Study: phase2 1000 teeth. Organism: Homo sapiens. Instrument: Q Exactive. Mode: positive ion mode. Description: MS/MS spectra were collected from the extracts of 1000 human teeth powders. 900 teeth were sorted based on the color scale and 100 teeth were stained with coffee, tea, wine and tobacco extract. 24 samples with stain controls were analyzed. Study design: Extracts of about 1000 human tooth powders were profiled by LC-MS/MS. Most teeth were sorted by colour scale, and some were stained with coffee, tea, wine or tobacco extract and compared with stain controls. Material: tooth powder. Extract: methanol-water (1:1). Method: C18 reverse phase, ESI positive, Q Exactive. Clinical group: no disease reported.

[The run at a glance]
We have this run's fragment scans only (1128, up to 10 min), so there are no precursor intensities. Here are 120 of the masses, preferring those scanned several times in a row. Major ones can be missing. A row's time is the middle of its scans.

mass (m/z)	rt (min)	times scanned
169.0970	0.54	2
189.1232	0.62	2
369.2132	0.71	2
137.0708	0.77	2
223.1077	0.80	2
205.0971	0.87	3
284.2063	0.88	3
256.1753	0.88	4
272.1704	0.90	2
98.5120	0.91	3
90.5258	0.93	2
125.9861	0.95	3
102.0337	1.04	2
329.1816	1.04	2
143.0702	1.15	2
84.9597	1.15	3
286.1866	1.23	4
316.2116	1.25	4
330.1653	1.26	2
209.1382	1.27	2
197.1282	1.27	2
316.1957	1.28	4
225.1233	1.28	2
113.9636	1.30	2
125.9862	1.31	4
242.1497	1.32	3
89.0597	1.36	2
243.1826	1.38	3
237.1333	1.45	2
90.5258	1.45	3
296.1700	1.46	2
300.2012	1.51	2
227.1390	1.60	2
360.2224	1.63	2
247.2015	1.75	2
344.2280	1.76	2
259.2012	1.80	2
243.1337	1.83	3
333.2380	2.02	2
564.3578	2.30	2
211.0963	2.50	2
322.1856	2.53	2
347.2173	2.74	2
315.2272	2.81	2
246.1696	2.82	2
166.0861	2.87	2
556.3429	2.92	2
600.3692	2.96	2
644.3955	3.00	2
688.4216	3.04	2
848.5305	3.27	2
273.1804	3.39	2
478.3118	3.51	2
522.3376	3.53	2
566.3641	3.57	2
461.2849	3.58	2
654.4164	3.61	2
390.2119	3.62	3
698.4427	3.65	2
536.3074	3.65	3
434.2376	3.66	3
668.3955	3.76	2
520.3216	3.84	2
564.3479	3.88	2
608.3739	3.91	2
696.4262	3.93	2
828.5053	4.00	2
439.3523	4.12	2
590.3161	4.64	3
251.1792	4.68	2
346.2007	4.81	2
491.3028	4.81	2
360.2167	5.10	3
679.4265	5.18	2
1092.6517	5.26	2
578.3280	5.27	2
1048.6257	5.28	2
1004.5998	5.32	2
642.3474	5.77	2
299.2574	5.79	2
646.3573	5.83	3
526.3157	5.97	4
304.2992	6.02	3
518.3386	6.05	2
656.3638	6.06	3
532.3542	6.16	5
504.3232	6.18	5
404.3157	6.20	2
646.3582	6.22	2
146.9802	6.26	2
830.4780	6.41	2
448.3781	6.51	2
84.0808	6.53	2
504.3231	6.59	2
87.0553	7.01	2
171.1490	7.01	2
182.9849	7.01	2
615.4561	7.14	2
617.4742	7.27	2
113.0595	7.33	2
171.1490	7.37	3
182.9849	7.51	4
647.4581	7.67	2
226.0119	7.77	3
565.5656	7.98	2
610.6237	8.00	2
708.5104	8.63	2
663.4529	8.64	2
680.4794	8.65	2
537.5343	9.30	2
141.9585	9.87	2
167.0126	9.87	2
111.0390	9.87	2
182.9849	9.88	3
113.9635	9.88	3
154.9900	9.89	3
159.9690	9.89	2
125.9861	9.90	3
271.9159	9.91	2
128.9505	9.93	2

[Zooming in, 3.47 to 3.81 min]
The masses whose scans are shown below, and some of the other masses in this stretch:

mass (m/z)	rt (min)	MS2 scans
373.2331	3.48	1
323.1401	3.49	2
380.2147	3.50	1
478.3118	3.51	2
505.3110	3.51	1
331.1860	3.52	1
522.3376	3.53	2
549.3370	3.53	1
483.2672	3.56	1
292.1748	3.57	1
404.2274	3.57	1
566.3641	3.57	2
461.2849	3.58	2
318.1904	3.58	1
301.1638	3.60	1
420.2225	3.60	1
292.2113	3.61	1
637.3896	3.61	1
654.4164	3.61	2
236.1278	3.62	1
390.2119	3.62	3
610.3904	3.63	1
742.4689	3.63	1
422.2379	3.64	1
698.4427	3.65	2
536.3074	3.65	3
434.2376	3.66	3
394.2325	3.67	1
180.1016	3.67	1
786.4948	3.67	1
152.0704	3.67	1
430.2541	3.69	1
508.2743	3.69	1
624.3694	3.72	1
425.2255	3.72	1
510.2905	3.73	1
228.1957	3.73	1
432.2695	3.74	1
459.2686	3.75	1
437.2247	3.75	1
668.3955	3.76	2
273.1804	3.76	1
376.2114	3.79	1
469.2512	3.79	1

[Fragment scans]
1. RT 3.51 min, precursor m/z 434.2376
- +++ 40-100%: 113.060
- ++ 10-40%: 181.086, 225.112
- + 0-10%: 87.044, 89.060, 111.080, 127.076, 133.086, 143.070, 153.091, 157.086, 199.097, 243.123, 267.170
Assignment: C20H36NO9+; most likely C20H32O9 as [M+NH4]+. No structure assigned. (p = 0.95).
Fragment ions: 87.044 C4H7O2+ | 89.060 C4H9O2+ | 111.080 C7H11O+ | 113.060 C6H9O2+ | 133.086 C6H13O3+ | 143.070 C7H11O3+ | 153.091 C9H13O2+ | 157.086 C8H13O3+ | 181.086 C10H13O3+ | 199.097 C10H15O4+ | 225.112 C12H17O4+ | 243.123 C12H19O5+ (loss of C8H17NO4)

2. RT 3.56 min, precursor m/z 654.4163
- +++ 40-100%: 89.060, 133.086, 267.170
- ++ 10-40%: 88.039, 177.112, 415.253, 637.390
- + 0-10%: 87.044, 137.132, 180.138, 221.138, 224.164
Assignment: Tentative composition C30H60N3O12+. (p = 0.51).
Fragment ions: 88.039 C3H6NO2+ | 89.060 C4H9O2+ | 133.086 C6H13O3+ | 177.112 C8H17O4+ | 224.164 C13H22NO2+ | 267.170 C14H23N2O3+ | 415.253 C18H39O10+ | 637.390 C30H57N2O12+ (loss of NH3)

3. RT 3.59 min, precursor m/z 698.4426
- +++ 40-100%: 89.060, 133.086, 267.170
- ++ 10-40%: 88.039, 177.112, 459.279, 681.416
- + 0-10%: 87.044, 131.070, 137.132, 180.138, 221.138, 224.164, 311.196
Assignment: Formula candidates: C32H64N3O13+ 0.59. Assuming C32H64N3O13+: assigned ions: 681.416 C32H61N2O13+, 459.279 C20H43O11+, 267.170 C14H23N2O3+, 224.164 C13H22NO2+, 177.112 C8H17O4+, 133.086 C6H13O3+, 89.060 C4H9O2+, 88.039 C3H6NO2+, 87.044 C4H7O2+. Precursor loses NH3 to 681.416.

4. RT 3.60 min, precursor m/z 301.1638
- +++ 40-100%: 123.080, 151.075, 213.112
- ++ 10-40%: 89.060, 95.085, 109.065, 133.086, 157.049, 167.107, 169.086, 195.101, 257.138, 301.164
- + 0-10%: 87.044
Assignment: Tentative composition C15H25O6+. Another ion of the same compound would help confirm this. (p = 0.54).
Fragment ions: 87.044 C4H7O2+ | 89.060 C4H9O2+ | 95.085 C7H11+ | 109.065 C7H9O+ (loss of C8H16O5) | 123.080 C8H11O+ (loss of C7H14O5) | 133.086 C6H13O3+ (loss of C9H12O3) | 151.075 C9H11O2+ (loss of C6H14O4) | 157.049 C7H9O4+ (loss of C8H16O2) | 167.107 C10H15O2+ (loss of C5H10O4) | 169.086 C9H13O3+ (loss of C6H12O3) | 195.101 C11H15O3+ (loss of C4H10O3) | 213.112 C11H17O4+ (loss of C4H8O2) | 257.138 C13H21O5+ (loss of C2H4O) | 301.164 C15H25O6+ (precursor)

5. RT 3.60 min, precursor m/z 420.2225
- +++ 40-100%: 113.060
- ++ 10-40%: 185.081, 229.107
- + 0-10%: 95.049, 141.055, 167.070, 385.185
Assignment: C19H34NO9+; most likely C19H30O9 as [M+NH4]+. No structure assigned. (p = 0.97).
Fragment ions: 113.060 C6H9O2+ | 141.055 C7H9O3+ | 167.070 C9H11O3+ | 185.081 C9H13O4+ | 229.107 C11H17O5+ (loss of C8H17NO4) | 385.185 C19H29O8+ (loss of H2O + NH3)

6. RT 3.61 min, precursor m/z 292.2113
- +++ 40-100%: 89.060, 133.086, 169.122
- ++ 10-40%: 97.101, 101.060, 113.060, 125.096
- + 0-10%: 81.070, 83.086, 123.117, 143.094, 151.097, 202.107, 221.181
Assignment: Tentative composition C14H30NO5+. (p = 0.66).
Fragment ions: 89.060 C4H9O2+ | 97.101 C7H13+ (loss of C7H17NO5) | 101.060 C5H9O2+ (loss of C9H21NO3) | 113.060 C6H9O2+ | 123.117 C9H15+ | 125.096 C8H13O+ | 133.086 C6H13O3+ (loss of C8H17NO2)

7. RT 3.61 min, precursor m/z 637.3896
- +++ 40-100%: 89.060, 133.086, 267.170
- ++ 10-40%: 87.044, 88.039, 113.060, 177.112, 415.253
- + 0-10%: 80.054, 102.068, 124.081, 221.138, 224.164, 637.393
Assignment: Tentative composition C33H58NaO10+. The call may need more than this one scan. (p = 0.64).
Fragment ions: 87.044 C4H7O2+ | 89.060 C4H9O2+ | 113.060 C6H9O2+ | 133.086 C6H13O3+ | 177.112 C8H17O4+ | 221.138 C10H21O5+ | 415.253 C18H39O10+ | 637.393 C33H58NaO10+ (precursor)

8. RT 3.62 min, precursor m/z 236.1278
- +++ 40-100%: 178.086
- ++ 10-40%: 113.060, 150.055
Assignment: C13H18NO3+; most likely C13H17NO3 as [M+H]+. No structure assigned. (p = 0.96).
Structure candidates for C13H17NO3 [M+H]+, most likely first: ethyl 4-(3-oxobutylamino)benzoate, CCOC(=O)c1ccc(NCCC(C)=O)cc1 0.31 | CC(=O)CC(C)NC(C(=O)O)c1ccccc1 0.12 | N-(4-methoxyphenyl)-5-oxohexanamide, COc1ccc(NC(=O)CCCC(C)=O)cc1 0.09 | none of these 0.48
Fragment ions: 113.060 C6H9O2+ (loss of C7H9NO) | 150.055 C8H8NO2+ (loss of C5H10O) | 178.086 C10H12NO2+ (loss of C3H6O)

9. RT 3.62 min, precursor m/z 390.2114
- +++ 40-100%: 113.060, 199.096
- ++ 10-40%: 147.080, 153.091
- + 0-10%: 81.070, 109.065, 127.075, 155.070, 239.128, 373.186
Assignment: C18H32NO8+; most likely C18H28O8 as [M+NH4]+. No structure assigned. (p = 0.97).
Structure candidates for C18H28O8 [M+NH4]+, most likely first: C=C(C)C(=O)OCCOCCOCCOC(=O)C1CCCCC1C(=O)O (in silico) 0.08 | C=C(C)C(=O)OCCOCCOCCOC(=O)C1CCC(C(=O)O)CC1 (in silico) 0.08 | none of these 0.84
Fragment ions: 81.070 C6H9+ | 109.065 C7H9O+ | 113.060 C6H9O2+ | 127.075 C7H11O2+ | 147.080 C10H11O+ | 153.091 C9H13O2+ | 155.070 C8H11O3+ | 199.096 C10H15O4+ (loss of C8H17NO4) | 373.186 C18H29O8+ (loss of NH3)

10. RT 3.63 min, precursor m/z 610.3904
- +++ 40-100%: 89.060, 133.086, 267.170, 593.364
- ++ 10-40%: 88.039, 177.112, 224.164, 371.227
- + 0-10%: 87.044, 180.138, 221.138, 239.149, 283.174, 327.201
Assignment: Formula candidates: C28H56N3O11+ 0.73. Assuming C28H56N3O11+: assigned product ions: 593.364 C28H53N2O11+, 371.227 C16H35O9+, 267.170 C14H23N2O3+, 224.164 C13H22NO2+, 180.138 C11H18NO+, 177.112 C8H17O4+, 133.086 C6H13O3+, 89.060 C4H9O2+, 88.039 C3H6NO2+. Precursor loses NH3 to 593.364.

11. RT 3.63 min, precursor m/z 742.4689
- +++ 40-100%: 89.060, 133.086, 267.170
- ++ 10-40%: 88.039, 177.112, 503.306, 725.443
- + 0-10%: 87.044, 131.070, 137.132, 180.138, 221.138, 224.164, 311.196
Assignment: Formula candidates: C34H68N3O14+ 0.56. Assuming C34H68N3O14+: fragment formulas: 725.443 C34H65N2O14+, 503.306 C22H47O12+, 267.170 C14H23N2O3+, 224.164 C13H22NO2+, 177.112 C8H17O4+, 133.086 C6H13O3+, 89.060 C4H9O2+, 88.039 C3H6NO2+, 87.044 C4H7O2+. Precursor loses NH3 to 725.443.

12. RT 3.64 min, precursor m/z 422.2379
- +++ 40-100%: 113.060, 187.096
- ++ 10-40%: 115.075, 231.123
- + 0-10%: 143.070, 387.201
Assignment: C19H36NO9+; most likely C19H32O9 as [M+NH4]+. No structure assigned. (p = 0.78).
Fragment ions: 113.060 C6H9O2+ | 115.075 C6H11O2+ | 187.096 C9H15O4+ | 231.123 C11H19O5+ (loss of C8H17NO4) | 387.201 C19H31O8+ (loss of H2O + NH3)

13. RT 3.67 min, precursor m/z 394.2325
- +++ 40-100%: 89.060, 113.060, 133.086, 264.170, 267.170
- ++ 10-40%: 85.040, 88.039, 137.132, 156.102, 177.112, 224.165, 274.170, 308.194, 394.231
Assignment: Formula candidates: C20H32N3O5+ 0.24. Small ions: 156.102 C8H14NO2+, 137.132 C10H17+, 133.086 C6H13O3+, 113.060 C6H9O2+, 89.060 C4H9O2+, 88.039 C3H6NO2+, 85.040 C3H5N2O+.

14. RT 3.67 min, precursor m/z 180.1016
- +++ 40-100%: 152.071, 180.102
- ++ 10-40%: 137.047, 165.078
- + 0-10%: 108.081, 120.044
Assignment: [M+H]+ of C10H13NO2; best candidate, uncertain: ethyl 4-(methylamino)benzoate, CCOC(=O)c1ccc(NC)cc1. (p = 0.54). Likely class: Benzene and substituted derivatives.
Structure candidates for C10H13NO2 [M+H]+, most likely first: ethyl 4-(methylamino)benzoate, CCOC(=O)c1ccc(NC)cc1 0.54 | none of these 0.46
Fragment ions: 120.044 C7H6NO+ (loss of C3H8O) | 137.047 C7H7NO2+• | 152.071 C8H10NO2+ (loss of C2H4) | 165.078 C9H11NO2+• | 180.102 C10H14NO2+ (precursor)

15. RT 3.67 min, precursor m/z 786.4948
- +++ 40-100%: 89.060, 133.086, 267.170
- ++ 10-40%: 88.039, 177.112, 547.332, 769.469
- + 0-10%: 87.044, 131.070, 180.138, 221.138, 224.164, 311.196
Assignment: Precursor loses NH3 to 769.469. Small ions: 133.086 C6H13O3+, 89.060 C4H9O2+, 88.039 C3H6NO2+, 87.044 C4H7O2+.

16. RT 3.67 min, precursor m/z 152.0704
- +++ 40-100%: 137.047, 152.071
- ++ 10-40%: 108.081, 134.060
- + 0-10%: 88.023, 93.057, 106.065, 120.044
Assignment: Ion formula C8H10NO2+; adduct and structure open. Possibly formed in the source. (p = 1.00).
Fragment ions: 93.057 C6H7N+• | 108.081 C7H10N+ (loss of CO2) | 120.044 C7H6NO+ (loss of CH4O) | 134.060 C8H8NO+ (loss of H2O) | 137.047 C7H7NO2+• | 152.071 C8H10NO2+ (precursor)

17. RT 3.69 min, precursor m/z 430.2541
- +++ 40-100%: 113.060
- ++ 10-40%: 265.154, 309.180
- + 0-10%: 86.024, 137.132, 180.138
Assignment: Tentative composition C20H36N3O7+. (p = 0.52).
Fragment ions: 86.024 C3H4NO2+ | 113.060 C6H9O2+ | 137.132 C10H17+ | 180.138 C11H18NO+ | 265.154 C14H21N2O3+ (loss of C6H15NO4) | 309.180 C16H25N2O4+ (loss of C4H11NO3)

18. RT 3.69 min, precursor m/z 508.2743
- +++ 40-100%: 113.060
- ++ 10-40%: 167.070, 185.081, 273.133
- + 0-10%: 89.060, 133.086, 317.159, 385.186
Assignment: C23H42NO11+; most likely C23H38O11 as [M+NH4]+. No structure assigned. (p = 0.85).
Fragment ions: 89.060 C4H9O2+ | 113.060 C6H9O2+ | 133.086 C6H13O3+ | 167.070 C9H11O3+ | 185.081 C9H13O4+ | 273.133 C13H21O6+

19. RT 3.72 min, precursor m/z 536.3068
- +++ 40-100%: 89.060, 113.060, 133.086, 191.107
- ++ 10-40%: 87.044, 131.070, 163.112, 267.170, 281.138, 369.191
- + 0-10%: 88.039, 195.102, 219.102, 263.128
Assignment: Small ions: 163.112 C11H15O+, 133.086 C6H13O3+, 131.070 C6H11O3+, 113.060 C6H9O2+, 89.060 C4H9O2+, 88.039 C3H6NO2+, 87.044 C4H7O2+.

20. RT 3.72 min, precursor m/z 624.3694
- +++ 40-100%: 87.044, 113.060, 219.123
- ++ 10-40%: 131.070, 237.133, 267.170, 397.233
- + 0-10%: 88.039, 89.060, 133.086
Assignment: Formula candidates: C28H54N3O12+ 0.44. Small ions: 131.070 C6H11O3+, 113.060 C6H9O2+, 89.060 C4H9O2+, 88.039 C3H6NO2+, 87.044 C4H7O2+.

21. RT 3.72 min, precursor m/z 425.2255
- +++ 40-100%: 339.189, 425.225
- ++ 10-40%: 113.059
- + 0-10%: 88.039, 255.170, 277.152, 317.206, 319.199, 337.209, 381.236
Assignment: C19H34N2NaO7+; most likely C19H34N2O7 as [M+Na]+. No structure assigned. (p = 0.88). Likely class: Carboxylic acids and derivatives.
Structure candidates for C19H34N2O7 [M+Na]+, most likely first: C=C(C)C(=O)OCCOC(=O)NCC(C)(C)CC(C)CCNC(=O)OCCO 0.11 | C=C(C)C(=O)OCCOC(=O)NCCC(C)CC(C)(C)CNC(=O)OCCO 0.09 | C=C(C)C(=O)OCCOC(=O)NCC(C)CC(C)(C)CCNC(=O)OCCO (in silico) 0.07 | C=C(C)C(=O)OCCOC(=O)NCCC(C)(C)CC(C)CNC(=O)OCCO (in silico) 0.06 | none of these 0.67
Fragment ions: 113.059 C6H9O2+ | 277.152 C13H22N2NaO3+ (loss of C6H12O4) | 337.209 C16H30N2NaO4+ (loss of C3H4O3) | 339.189 C15H28N2NaO5+ (loss of C4H6O2) | 381.236 C18H34N2NaO5+ (loss of CO2) | 425.225 C19H34N2NaO7+ (precursor)

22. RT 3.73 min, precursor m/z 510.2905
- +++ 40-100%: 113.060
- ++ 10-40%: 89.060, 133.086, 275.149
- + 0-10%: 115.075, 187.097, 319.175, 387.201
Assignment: C23H44NO11+; most likely C23H40O11 as [M+NH4]+. No structure assigned. (p = 0.75).
Fragment ions: 89.060 C4H9O2+ | 113.060 C6H9O2+ | 133.086 C6H13O3+ | 187.097 C9H15O4+ | 275.149 C13H23O6+

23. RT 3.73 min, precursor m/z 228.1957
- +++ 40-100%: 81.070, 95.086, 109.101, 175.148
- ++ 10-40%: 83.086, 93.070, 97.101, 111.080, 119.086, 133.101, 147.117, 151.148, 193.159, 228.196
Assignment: Ion formula C13H26NO2+; adduct and structure open. (p = 1.00). Likely class: Fatty Acyls.
Fragment ions: 81.070 C6H9+ (loss of C7H17NO2) | 83.086 C6H11+ (loss of C7H15NO2) | 93.070 C7H9+ | 95.086 C7H11+ (loss of C6H15NO2) | 97.101 C7H13+ (loss of C6H13NO2) | 109.101 C8H13+ (loss of C5H13NO2) | 111.080 C7H11O+ (loss of C6H15NO) | 119.086 C9H11+ | 133.101 C10H13+ | 147.117 C11H15+ | 151.148 C11H19+ (loss of C2H7NO2) | 175.148 C13H19+ (loss of 2 H2O + NH3) | 193.159 C13H21O+ (loss of H2O + NH3) | 228.196 C13H26NO2+ (precursor)

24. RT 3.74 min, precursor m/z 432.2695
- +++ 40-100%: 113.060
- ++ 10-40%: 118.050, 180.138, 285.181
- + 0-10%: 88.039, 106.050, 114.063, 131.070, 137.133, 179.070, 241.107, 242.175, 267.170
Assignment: Tentative composition C20H38N3O7+. (p = 0.81).
Fragment ions: 88.039 C3H6NO2+ | 106.050 C3H8NO3+ | 113.060 C6H9O2+ | 118.050 C4H8NO3+ | 137.133 C10H17+ | 180.138 C11H18NO+ | 242.175 C13H24NO3+ (loss of C7H14N2O4) | 285.181 C14H25N2O4+ (loss of C6H13NO3)

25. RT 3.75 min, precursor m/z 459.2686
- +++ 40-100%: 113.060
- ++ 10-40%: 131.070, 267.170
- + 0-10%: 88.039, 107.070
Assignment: Formula candidates: C22H39N2O8+ 0.37. Small ions: 131.070 C6H11O3+, 113.060 C6H9O2+.

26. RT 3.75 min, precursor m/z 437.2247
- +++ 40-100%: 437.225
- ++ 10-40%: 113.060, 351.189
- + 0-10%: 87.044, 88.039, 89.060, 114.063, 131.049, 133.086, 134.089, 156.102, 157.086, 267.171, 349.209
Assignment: Tentative composition C20H34N2NaO7+. Another ion of the same compound would help confirm this. (p = 0.79).
Fragment ions: 87.044 C4H7O2+ | 88.039 C3H6NO2+ | 89.060 C4H9O2+ | 113.060 C6H9O2+ | 131.049 C9H7O+ | 133.086 C6H13O3+ | 156.102 C8H14NO2+ | 157.086 C8H13O3+ | 267.171 C14H23N2O3+ (loss of C6H11NaO4) | 349.209 C17H30N2NaO4+ (loss of C3H4O3) | 351.189 C16H28N2NaO5+ (loss of C4H6O2) | 437.225 C20H34N2NaO7+ (precursor)

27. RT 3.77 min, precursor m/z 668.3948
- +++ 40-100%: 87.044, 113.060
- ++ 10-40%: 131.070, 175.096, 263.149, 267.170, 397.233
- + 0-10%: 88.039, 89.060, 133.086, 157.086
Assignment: Small ions: 131.070 C6H11O3+, 113.060 C6H9O2+, 89.060 C4H9O2+, 88.039 C3H6NO2+, 87.044 C4H7O2+.

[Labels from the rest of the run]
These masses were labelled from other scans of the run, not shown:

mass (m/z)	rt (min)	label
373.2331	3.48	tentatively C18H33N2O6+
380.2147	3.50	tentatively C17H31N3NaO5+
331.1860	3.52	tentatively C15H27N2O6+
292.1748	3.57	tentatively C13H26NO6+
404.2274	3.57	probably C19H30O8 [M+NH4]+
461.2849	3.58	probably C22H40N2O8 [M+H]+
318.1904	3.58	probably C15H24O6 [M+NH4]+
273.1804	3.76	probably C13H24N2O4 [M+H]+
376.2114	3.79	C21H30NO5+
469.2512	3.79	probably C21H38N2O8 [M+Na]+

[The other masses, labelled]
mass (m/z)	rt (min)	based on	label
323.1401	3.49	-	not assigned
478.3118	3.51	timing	probably [M+NH4]+ of the molecule that gives 461.2849 (C22H40N2O8)
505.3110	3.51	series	likely an ethoxylated polymer, one of a series 44.026 Da apart in neutral mass
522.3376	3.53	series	likely an ethoxylated polymer, one of a series 44.026 Da apart in neutral mass
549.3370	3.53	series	likely an ethoxylated polymer, one of a series 44.026 Da apart in neutral mass
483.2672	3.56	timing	probably [M+Na]+ of the molecule that gives 461.2849 (C22H40N2O8)
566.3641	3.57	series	likely an ethoxylated polymer, one of a series 44.026 Da apart in neutral mass
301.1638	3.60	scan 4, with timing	probably [M+H]+ of the molecule that gives 318.1904 (C15H24O6)
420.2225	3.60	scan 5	probably C19H30O9 [M+NH4]+
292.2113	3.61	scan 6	tentatively C14H30NO5+
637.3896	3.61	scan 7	tentatively C33H58NaO10+
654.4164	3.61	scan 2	tentatively C30H60N3O12+
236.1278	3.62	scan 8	probably C13H17NO3 [M+H]+
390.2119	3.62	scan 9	probably C18H28O8 [M+NH4]+
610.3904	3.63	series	likely an ethoxylated polymer, one of a series 44.026 Da apart in neutral mass
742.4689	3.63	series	likely an ethoxylated polymer, one of a series 44.026 Da apart in neutral mass
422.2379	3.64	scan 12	probably C19H32O9 [M+NH4]+
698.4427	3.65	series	likely an ethoxylated polymer, one of a series 44.026 Da apart in neutral mass
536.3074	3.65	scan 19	not assigned
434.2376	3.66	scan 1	probably C20H32O9 [M+NH4]+
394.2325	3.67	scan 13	not assigned
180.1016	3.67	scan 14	tentatively ethyl 4-(methylamino)benzoate, C10H13NO2 [M+H]+
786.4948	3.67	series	likely an ethoxylated polymer, one of a series 44.026 Da apart in neutral mass
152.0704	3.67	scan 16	C8H10NO2+
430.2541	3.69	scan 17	tentatively C20H36N3O7+
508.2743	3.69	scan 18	probably C23H38O11 [M+NH4]+
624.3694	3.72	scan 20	not assigned
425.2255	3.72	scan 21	probably C19H34N2O7 [M+Na]+
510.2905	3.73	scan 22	probably C23H40O11 [M+NH4]+
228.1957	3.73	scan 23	C13H26NO2+
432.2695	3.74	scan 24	tentatively C20H38N3O7+
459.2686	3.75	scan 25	not assigned
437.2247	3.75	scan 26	tentatively C20H34N2NaO7+
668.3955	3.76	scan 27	not assigned

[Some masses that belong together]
- At 3.58 min, 3 masses probably come from one molecule, C22H40N2O8: 461.2849 [M+H]+, 483.2672 [M+Na]+ and 478.3118 [M+NH4]+.
- At 3.58 min, 2 masses probably come from one molecule, C15H24O6: 318.1904 [M+NH4]+ and 301.1638 [M+H]+.